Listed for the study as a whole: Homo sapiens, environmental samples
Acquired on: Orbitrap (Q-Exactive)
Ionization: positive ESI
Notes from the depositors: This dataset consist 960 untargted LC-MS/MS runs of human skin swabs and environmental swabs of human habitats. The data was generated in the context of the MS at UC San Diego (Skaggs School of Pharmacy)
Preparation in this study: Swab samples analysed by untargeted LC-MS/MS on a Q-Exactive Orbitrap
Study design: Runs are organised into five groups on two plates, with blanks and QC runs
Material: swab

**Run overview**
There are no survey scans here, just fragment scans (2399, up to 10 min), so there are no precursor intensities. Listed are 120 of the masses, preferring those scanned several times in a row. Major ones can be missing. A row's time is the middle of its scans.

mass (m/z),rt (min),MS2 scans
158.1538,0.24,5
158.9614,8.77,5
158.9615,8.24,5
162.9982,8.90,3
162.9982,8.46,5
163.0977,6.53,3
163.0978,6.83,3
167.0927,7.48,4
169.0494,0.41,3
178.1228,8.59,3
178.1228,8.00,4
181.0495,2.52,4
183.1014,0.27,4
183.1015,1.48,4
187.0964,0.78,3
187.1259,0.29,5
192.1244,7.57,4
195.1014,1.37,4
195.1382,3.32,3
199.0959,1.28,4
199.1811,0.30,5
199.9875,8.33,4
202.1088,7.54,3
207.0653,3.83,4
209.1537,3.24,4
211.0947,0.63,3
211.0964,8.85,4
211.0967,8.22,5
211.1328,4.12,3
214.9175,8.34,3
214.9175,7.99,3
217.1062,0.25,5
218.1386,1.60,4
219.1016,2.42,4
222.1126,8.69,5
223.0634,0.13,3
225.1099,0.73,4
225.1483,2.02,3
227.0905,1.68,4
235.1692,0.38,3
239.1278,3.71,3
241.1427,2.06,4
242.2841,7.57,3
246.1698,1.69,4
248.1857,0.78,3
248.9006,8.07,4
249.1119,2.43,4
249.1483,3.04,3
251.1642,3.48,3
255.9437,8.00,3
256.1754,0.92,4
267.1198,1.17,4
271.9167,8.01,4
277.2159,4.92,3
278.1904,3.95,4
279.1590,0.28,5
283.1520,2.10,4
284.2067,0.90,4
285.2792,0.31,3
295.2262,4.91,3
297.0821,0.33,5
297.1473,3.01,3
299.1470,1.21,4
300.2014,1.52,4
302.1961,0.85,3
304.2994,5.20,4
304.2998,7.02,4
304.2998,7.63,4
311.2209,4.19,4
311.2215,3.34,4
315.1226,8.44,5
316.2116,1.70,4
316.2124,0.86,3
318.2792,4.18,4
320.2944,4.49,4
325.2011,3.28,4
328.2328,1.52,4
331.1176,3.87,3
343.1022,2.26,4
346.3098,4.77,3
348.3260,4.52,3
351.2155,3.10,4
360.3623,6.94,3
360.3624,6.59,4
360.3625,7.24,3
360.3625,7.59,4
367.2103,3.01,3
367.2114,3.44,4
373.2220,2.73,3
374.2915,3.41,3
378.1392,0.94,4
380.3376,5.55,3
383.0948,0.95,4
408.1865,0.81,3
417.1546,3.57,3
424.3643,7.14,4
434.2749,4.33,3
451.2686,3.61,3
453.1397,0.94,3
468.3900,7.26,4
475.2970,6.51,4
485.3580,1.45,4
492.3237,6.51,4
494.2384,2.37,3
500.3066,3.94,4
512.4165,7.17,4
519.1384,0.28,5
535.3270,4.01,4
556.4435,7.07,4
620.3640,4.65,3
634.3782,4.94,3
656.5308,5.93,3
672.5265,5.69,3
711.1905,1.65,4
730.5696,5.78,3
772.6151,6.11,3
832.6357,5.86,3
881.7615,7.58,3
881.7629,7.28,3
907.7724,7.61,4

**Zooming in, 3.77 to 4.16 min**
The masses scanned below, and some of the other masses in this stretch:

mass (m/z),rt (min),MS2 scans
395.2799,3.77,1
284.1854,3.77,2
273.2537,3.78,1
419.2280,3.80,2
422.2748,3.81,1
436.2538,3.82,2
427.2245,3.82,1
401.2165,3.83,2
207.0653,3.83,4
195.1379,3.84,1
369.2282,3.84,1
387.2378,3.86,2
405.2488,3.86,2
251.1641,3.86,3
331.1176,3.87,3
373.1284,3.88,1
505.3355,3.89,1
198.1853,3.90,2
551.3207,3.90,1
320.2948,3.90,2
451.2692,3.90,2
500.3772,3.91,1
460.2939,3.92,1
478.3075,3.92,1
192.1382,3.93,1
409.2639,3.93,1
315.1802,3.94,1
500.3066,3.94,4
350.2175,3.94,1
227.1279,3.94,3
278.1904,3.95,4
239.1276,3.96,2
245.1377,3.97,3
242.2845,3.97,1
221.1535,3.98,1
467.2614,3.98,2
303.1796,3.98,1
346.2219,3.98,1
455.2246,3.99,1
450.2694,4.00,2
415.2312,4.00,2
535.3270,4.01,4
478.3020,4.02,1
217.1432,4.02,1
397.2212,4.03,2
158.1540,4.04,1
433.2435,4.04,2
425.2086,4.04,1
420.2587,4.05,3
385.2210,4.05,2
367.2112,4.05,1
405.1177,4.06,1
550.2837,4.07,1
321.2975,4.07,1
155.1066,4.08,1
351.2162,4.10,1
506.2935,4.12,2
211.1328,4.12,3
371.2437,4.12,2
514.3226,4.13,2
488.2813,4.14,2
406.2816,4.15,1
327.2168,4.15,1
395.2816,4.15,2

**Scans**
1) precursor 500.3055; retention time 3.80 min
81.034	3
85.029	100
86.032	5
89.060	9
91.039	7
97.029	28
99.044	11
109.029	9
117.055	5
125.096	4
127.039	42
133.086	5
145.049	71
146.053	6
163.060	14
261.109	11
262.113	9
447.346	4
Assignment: Likely formula C22H42O11 ([M+NH4]+, ion C22H46NO11+).
Assigned peaks:
  85.029 C4H5O2+
  89.060 C4H9O2+
  91.039 C3H7O3+
  97.029 C5H5O2+
  99.044 C5H7O2+
  109.029 C6H5O2+
  117.055 C5H9O3+
  125.096 C8H13O+
  127.039 C6H7O3+
  133.086 C6H13O3+
  145.049 C6H9O4+
  163.060 C6H11O5+

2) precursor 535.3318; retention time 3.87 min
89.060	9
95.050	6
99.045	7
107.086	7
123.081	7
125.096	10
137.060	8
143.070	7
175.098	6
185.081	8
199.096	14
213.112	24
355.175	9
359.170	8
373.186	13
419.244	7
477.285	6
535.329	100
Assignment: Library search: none. No confident formula. Fragments with one fitting formula: 143.070 C7H11O3+, 125.096 C8H13O+, 123.081 C8H11O+, 107.086 C8H11+, 99.045 C5H7O2+, 95.050 C6H7O+, 89.060 C4H9O2+. Possible markers: 89.060 (polyethylene glycol unit).

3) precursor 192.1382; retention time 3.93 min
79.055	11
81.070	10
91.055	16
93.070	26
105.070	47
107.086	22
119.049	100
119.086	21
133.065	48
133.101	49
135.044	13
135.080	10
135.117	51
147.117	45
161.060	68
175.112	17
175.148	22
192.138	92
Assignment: Composition C12H18NO+; not identified further.
Assigned peaks:
  79.055 C6H7+ loss of C6H11NO
  81.070 C6H9+ loss of C6H9NO
  91.055 C7H7+ loss of C5H11NO
  93.070 C7H9+ loss of C5H9NO
  105.070 C8H9+ loss of C4H9NO
  107.086 C8H11+ loss of C4H7NO
  119.049 C8H7O+ loss of C4H11N
  119.086 C9H11+ loss of C3H7NO
  133.065 C9H9O+ loss of C3H9N
  133.101 C10H13+ loss of C2H5NO
  135.080 C9H11O+ loss of C3H7N
  135.117 C10H15+ loss of C2H3NO
  147.117 C11H15+ loss of CH3NO
  175.112 C12H15O+ loss of NH3
  192.138 C12H18NO+ (precursor)

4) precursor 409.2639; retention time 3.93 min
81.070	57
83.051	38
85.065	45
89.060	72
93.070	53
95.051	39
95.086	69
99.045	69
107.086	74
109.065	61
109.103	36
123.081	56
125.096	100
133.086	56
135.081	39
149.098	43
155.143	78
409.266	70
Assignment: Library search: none. No confident formula. Fragments with one fitting formula: 155.143 C10H19O+, 135.081 C9H11O+, 133.086 C6H13O3+, 125.096 C8H13O+, 123.081 C8H11O+, 109.065 C7H9O+, 107.086 C8H11+, 99.045 C5H7O2+, 95.086 C7H11+, 93.070 C7H9+, 89.060 C4H9O2+, 85.065 C5H9O+, 81.070 C6H9+. Possible markers: 133.086 (polyethylene glycol unit), 89.060 (polyethylene glycol unit).

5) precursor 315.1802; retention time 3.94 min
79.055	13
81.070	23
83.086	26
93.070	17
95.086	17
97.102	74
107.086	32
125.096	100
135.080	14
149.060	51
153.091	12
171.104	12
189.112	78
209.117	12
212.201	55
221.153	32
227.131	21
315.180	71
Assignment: Likely formula C16H26O6 ([M+H]+, ion C16H27O6+). A better scan would help confirm this.
Assigned peaks:
  79.055 C6H7+
  81.070 C6H9+
  83.086 C6H11+
  93.070 C7H9+
  95.086 C7H11+
  97.102 C7H13+
  107.086 C8H11+
  125.096 C8H13O+ loss of C8H14O5
  135.080 C9H11O+ loss of C7H16O5
  149.060 C9H9O2+
  153.091 C9H13O2+ loss of C7H14O4
  189.112 C9H17O4+ loss of C7H10O2
  209.117 C12H17O3+ loss of C4H10O3
  221.153 C14H21O2+ loss of C2H6O4
  315.180 C16H27O6+ (precursor)

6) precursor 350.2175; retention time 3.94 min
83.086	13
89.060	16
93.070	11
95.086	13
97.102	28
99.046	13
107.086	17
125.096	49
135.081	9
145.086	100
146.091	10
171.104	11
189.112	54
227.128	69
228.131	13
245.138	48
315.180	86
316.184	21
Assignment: Ion formula probably C16H32NO7+.
Assigned peaks:
  83.086 C6H11+
  89.060 C4H9O2+
  93.070 C7H9+
  95.086 C7H11+
  97.102 C7H13+
  107.086 C8H11+
  125.096 C8H13O+
  135.081 C9H11O+
  145.086 C7H13O3+
  171.104 C12H13N+•
  189.112 C9H17O4+ loss of C7H15NO3
  245.138 C12H21O5+ loss of C4H11NO2
  315.180 C16H27O6+ loss of H2O + NH3

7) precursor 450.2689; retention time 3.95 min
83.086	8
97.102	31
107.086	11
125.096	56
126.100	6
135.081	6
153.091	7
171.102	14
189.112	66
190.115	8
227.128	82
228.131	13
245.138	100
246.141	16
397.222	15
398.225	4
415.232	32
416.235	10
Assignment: Ion formula probably C21H40NO9+.
Assigned peaks:
  83.086 C6H11+
  97.102 C7H13+
  107.086 C8H11+
  125.096 C8H13O+
  135.081 C9H11O+
  153.091 C9H13O2+
  171.102 C9H15O3+
  189.112 C9H17O4+
  227.128 C12H19O4+
  245.138 C12H21O5+
  397.222 C21H33O7+ loss of 2 H2O + NH3
  415.232 C21H35O8+ loss of H2O + NH3

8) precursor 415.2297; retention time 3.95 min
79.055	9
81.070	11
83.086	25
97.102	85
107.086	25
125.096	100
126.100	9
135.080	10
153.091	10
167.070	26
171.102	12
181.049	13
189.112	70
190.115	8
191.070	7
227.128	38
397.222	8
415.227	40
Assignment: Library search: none. Ranked ion formulas (unconfirmed): C19H36NaO8+ 0.56. Top candidate: [M+Na]+ of C19H36O8. Assuming C19H36NaO8+: fragments: 227.128 C12H19O4+, 191.070 C11H11O3+, 189.112 C9H17O4+, 181.049 C9H9O4+, 171.102 C9H15O3+, 167.070 C9H11O3+, 153.091 C9H13O2+, 135.080 C9H11O+, 125.096 C8H13O+, 107.086 C8H11+, 97.102 C7H13+, 83.086 C6H11+, 81.070 C6H9+, 79.055 C6H7+.

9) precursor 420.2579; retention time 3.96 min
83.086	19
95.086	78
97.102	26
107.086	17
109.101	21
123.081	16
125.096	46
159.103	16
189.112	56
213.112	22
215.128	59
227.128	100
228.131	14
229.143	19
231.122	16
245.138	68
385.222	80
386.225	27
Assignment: Ion formula probably C20H38NO8+.
Assigned peaks:
  83.086 C6H11+
  95.086 C7H11+
  97.102 C7H13+
  107.086 C8H11+
  109.101 C8H13+
  123.081 C8H11O+
  125.096 C8H13O+
  189.112 C9H17O4+
  213.112 C11H17O4+
  215.128 C11H19O4+
  227.128 C12H19O4+ loss of C8H19NO4
  229.143 C12H21O4+ loss of C8H17NO4
  231.122 C11H19O5+ loss of C9H19NO3
  245.138 C12H21O5+ loss of C8H17NO3
  385.222 C20H33O7+ loss of H2O + NH3

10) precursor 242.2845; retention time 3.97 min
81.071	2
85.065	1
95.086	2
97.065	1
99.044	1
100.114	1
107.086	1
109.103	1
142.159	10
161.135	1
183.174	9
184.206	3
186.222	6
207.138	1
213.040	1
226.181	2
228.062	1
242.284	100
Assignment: [M]+ of C16H36N, probably Tetrabutylammonium, CCCC[N+](CCCC)(CCCC)CCCC.

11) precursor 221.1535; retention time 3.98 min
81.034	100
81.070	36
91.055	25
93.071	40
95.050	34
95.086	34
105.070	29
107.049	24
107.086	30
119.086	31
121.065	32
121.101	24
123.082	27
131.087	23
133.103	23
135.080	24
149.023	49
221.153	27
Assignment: Composition C14H21O2+; not identified further.
Assigned peaks:
  81.034 C5H5O+ loss of C9H16O
  81.070 C6H9+ loss of C8H12O2
  91.055 C7H7+ loss of C7H14O2
  95.050 C6H7O+ loss of C8H14O
  95.086 C7H11+ loss of C7H10O2
  105.070 C8H9+ loss of C6H12O2
  107.049 C7H7O+ loss of C7H14O
  107.086 C8H11+ loss of C6H10O2
  119.086 C9H11+ loss of C5H10O2
  121.065 C8H9O+ loss of C6H12O
  121.101 C9H13+ loss of C5H8O2
  135.080 C9H11O+ loss of C5H10O
  221.153 C14H21O2+ (precursor)

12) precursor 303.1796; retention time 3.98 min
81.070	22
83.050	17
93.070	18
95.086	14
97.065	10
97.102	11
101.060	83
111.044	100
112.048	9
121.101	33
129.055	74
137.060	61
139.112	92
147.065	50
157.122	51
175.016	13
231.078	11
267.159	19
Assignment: Composition C15H27O6+; not identified further.
Assigned peaks:
  81.070 C6H9+
  83.050 C5H7O+
  93.070 C7H9+
  95.086 C7H11+
  97.065 C6H9O+
  97.102 C7H13+
  101.060 C5H9O2+
  111.044 C6H7O2+ loss of C9H20O4
  121.101 C9H13+ loss of C6H14O6
  129.055 C6H9O3+ loss of C9H18O3
  137.060 C8H9O2+
  139.112 C9H15O+ loss of C6H12O5
  147.065 C6H11O4+ loss of C9H16O2
  157.122 C9H17O2+ loss of C6H10O4
  267.159 C15H23O4+ loss of 2 H2O

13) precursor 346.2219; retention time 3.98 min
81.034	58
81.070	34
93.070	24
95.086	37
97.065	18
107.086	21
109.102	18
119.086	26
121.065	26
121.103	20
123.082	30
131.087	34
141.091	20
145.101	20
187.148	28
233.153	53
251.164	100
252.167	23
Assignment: Likely formula C17H28O6 ([M+NH4]+, ion C17H32NO6+).
Assigned peaks:
  81.034 C5H5O+
  81.070 C6H9+
  93.070 C7H9+
  95.086 C7H11+
  97.065 C6H9O+
  107.086 C8H11+
  109.102 C8H13+
  119.086 C9H11+
  121.065 C8H9O+
  141.091 C8H13O2+
  145.101 C11H13+
  187.148 C14H19+
  233.153 C15H21O2+
  251.164 C15H23O3+

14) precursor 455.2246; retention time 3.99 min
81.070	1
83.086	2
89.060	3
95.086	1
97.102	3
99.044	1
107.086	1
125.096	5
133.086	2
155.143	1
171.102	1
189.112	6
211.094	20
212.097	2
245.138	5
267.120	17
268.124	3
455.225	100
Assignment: Ion formula probably C21H36NaO9+.
Assigned peaks:
  81.070 C6H9+
  83.086 C6H11+
  89.060 C4H9O2+
  95.086 C7H11+
  97.102 C7H13+
  99.044 C5H7O2+
  107.086 C8H11+
  125.096 C8H13O+
  133.086 C6H13O3+
  155.143 C10H19O+
  171.102 C9H15O3+
  189.112 C9H17O4+
  211.094 C9H16NaO4+
  245.138 C12H21O5+
  267.120 C12H20NaO5+ loss of C9H16O4
  455.225 C21H36NaO9+ (precursor)

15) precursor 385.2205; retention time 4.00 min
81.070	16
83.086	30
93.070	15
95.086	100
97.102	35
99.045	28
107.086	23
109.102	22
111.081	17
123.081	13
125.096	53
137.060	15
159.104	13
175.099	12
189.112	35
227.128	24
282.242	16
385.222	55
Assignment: Ion formula probably C20H33O7+. This ion alone may not settle the call.
Assigned peaks:
  81.070 C6H9+
  83.086 C6H11+
  93.070 C7H9+
  95.086 C7H11+
  97.102 C7H13+
  99.045 C5H7O2+
  107.086 C8H11+
  109.102 C8H13+
  111.081 C7H11O+
  123.081 C8H11O+
  125.096 C8H13O+
  137.060 C8H9O2+
  189.112 C9H17O4+ loss of C11H16O3
  227.128 C12H19O4+ loss of C8H14O3
  385.222 C20H33O7+ (precursor)

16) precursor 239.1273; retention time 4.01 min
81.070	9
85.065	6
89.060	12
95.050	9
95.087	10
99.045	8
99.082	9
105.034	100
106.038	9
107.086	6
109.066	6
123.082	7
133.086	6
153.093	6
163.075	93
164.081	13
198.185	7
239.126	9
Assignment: Likely formula C13H18O4 ([M+H]+, ion C13H19O4+). Likely class: Benzene and substituted derivatives. A better scan would help confirm this.
Assigned peaks:
  81.070 C6H9+ loss of C7H10O4
  85.065 C5H9O+ loss of C8H10O3
  89.060 C4H9O2+ loss of C9H10O2
  95.050 C6H7O+ loss of C7H12O3
  99.045 C5H7O2+ loss of C8H12O2
  105.034 C7H5O+ loss of C6H14O3
  107.086 C8H11+ loss of C5H8O4
  133.086 C6H13O3+ loss of C7H6O
  163.075 C10H11O2+ loss of C3H8O2
  239.126 C13H19O4+ (precursor)

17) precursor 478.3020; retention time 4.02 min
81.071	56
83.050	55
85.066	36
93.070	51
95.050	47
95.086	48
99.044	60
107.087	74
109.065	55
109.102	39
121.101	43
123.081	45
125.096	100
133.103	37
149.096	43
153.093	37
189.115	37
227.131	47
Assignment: Ion formula probably C23H44NO9+.
Assigned peaks:
  81.071 C6H9+
  83.050 C5H7O+
  93.070 C7H9+
  95.050 C6H7O+
  95.086 C7H11+
  99.044 C5H7O2+
  109.065 C7H9O+
  109.102 C8H13+
  121.101 C9H13+
  123.081 C8H11O+
  125.096 C8H13O+
  149.096 C10H13O+
  189.115 C12H15NO+•
  227.131 C15H17NO+•

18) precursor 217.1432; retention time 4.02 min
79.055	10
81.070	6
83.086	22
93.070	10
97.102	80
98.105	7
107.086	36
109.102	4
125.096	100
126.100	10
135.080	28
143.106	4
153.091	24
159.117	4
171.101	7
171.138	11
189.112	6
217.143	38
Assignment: Tentatively azelaic acid monoethyl ester, CCOC(=O)CCCCCCCC(=O)O (C11H20O4, [M+H]+).
Structure candidates for C11H20O4 [M+H]+, most likely first:
  azelaic acid monoethyl ester, CCOC(=O)CCCCCCCC(=O)O, p=55%
  Undecanedioic acid, O=C(O)CCCCCCCCCC(=O)O, p=3%
  other, p=42%
Assigned peaks:
  79.055 C6H7+
  81.070 C6H9+ loss of C5H12O4
  83.086 C6H11+ loss of C5H10O4
  93.070 C7H9+
  97.102 C7H13+ loss of C4H8O4
  107.086 C8H11+
  125.096 C8H13O+ loss of C3H8O3
  135.080 C9H11O+
  143.106 C8H15O2+ loss of C3H6O2
  153.091 C9H13O2+
  171.101 C9H15O3+ loss of C2H6O
  171.138 C10H19O2+ loss of CH2O2
  189.112 C9H17O4+ loss of C2H4
  217.143 C11H21O4+ (precursor)

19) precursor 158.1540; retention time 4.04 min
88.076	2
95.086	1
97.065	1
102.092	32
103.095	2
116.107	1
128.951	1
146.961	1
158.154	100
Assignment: Likely formula C9H19NO ([M+H]+, ion C9H20NO+).
Assigned peaks:
  88.076 C4H10NO+ loss of C5H10
  102.092 C5H12NO+ loss of C4H8
  158.154 C9H20NO+ (precursor)

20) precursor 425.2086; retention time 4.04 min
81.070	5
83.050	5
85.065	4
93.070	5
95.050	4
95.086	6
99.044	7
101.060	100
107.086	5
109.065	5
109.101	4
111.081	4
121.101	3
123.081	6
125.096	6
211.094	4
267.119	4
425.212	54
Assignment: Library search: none. Ranked ion formulas (unconfirmed): C22H34O6P+ 0.83; C27H30NaO3+ 0.12. Top candidate: [M+H]+ of C22H33O6P. Assuming C22H34O6P+: peaks explained: 125.096 C8H13O+, 123.081 C8H11O+, 109.101 C8H13+, 109.065 C7H9O+, 107.086 C8H11+, 101.060 C5H9O2+, 99.044 C5H7O2+, 95.086 C7H11+, 95.050 C6H7O+, 93.070 C7H9+, 83.050 C5H7O+, 81.070 C6H9+.

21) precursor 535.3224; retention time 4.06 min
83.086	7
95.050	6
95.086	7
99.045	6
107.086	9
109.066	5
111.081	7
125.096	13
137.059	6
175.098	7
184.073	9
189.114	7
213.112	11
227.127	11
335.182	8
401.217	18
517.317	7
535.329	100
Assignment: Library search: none. No confident formula. Fragments with one fitting formula: 125.096 C8H13O+, 111.081 C7H11O+, 107.086 C8H11+, 99.045 C5H7O2+, 95.086 C7H11+, 95.050 C6H7O+, 83.086 C6H11+.

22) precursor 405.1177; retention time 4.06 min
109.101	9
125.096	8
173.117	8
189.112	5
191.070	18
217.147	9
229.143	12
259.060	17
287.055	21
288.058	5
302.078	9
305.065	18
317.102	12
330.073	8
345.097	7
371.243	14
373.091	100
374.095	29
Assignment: Likely formula C20H20O9 ([M+H]+, ion C20H21O9+).
Assigned peaks:
  109.101 C8H13+
  125.096 C8H13O+
  191.070 C11H11O3+
  259.060 C14H11O5+ loss of C6H10O4
  287.055 C15H11O6+ loss of C5H10O3
  305.065 C15H13O7+ loss of C5H8O2
  317.102 C17H17O6+ loss of C3H4O3
  345.097 C18H17O7+ loss of C2H4O2
  373.091 C19H17O8+ loss of CH4O

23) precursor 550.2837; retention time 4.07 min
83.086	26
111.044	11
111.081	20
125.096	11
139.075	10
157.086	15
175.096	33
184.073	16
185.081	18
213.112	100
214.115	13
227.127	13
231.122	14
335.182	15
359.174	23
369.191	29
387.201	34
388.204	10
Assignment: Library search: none. No confident formula. Fragments with one fitting formula: 157.086 C8H13O3+, 125.096 C8H13O+, 111.081 C7H11O+, 111.044 C6H7O2+, 83.086 C6H11+.

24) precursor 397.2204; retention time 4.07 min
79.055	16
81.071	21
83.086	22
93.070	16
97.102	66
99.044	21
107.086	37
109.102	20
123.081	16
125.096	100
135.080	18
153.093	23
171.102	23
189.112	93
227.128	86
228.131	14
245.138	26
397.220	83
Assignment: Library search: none. No confident formula. Fragments with one fitting formula: 171.102 C9H15O3+, 135.080 C9H11O+, 125.096 C8H13O+, 123.081 C8H11O+, 109.102 C8H13+, 107.086 C8H11+, 99.044 C5H7O2+, 97.102 C7H13+, 93.070 C7H9+, 83.086 C6H11+, 81.071 C6H9+, 79.055 C6H7+.

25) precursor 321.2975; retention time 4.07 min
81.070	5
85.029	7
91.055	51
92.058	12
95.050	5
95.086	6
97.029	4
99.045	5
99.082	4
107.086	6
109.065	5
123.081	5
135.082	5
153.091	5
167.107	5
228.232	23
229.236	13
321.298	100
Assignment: Ion formula probably C21H38NO+. The selected precursor is its M+1 isotope peak.

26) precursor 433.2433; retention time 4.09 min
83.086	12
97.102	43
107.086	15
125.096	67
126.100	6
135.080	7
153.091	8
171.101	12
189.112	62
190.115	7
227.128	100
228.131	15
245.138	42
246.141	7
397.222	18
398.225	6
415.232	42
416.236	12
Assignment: Ion formula probably C21H37O9+.
Assigned peaks:
  83.086 C6H11+
  97.102 C7H13+
  107.086 C8H11+
  125.096 C8H13O+
  135.080 C9H11O+
  153.091 C9H13O2+
  171.101 C9H15O3+
  189.112 C9H17O4+
  227.128 C12H19O4+
  245.138 C12H21O5+ loss of C9H16O4
  397.222 C21H33O7+ loss of 2 H2O
  415.232 C21H35O8+ loss of H2O

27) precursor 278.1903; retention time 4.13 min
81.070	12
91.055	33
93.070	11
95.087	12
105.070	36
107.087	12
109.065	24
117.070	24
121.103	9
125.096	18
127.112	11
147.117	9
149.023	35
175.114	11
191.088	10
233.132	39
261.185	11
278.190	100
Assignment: Composition C20H24N+; not identified further. A better scan would help confirm this.

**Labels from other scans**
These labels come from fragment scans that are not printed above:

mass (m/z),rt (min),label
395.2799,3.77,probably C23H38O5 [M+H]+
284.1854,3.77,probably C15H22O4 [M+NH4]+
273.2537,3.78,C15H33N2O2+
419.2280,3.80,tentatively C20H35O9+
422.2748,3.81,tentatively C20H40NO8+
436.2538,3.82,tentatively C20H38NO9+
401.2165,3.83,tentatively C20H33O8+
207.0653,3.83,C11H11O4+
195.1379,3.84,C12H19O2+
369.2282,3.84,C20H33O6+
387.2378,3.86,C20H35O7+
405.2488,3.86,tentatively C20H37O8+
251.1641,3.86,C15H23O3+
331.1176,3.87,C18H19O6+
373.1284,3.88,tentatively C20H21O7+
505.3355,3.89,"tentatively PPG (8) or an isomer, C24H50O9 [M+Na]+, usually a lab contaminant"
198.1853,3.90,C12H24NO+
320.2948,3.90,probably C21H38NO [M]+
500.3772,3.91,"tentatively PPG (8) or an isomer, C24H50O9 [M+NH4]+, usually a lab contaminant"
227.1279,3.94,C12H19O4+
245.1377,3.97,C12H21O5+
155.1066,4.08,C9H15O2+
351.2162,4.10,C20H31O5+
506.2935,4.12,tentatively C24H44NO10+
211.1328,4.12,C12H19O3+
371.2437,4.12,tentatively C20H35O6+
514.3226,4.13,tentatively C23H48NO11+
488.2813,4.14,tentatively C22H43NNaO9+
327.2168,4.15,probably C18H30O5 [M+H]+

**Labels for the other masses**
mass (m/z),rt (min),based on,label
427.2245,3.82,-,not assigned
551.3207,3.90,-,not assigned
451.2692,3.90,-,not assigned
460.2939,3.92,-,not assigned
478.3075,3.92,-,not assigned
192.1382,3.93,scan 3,C12H18NO+
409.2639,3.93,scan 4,not assigned
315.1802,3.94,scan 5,probably C16H26O6 [M+H]+
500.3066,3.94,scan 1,probably C22H42O11 [M+NH4]+
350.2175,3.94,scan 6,tentatively C16H32NO7+
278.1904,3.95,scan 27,probably C20H24N+
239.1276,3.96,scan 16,probably C13H18O4 [M+H]+
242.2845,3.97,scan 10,"likely Tetrabutylammonium, C16H36N [M]+, usually a lab contaminant"
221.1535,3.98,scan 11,C14H21O2+
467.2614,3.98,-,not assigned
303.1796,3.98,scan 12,C15H27O6+
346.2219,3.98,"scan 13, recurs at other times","probably C17H28O6 [M+NH4]+ (perhaps background, or a peak's tail)"
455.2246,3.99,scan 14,tentatively C21H36NaO9+
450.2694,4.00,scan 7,tentatively C21H40NO9+
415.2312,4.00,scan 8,not assigned
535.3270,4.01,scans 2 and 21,not assigned
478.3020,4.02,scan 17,tentatively C23H44NO9+
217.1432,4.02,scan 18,"tentatively azelaic acid monoethyl ester, C11H20O4 [M+H]+"
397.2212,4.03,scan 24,not assigned
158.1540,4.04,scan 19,probably C9H19NO [M+H]+
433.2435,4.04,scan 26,tentatively C21H37O9+
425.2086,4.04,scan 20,not assigned
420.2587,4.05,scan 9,tentatively C20H38NO8+
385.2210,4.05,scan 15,tentatively C20H33O7+
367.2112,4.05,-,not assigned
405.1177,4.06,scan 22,probably C20H20O9 [M+H]+
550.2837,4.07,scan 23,not assigned
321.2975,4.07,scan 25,perhaps an isotope peak of C21H38NO+
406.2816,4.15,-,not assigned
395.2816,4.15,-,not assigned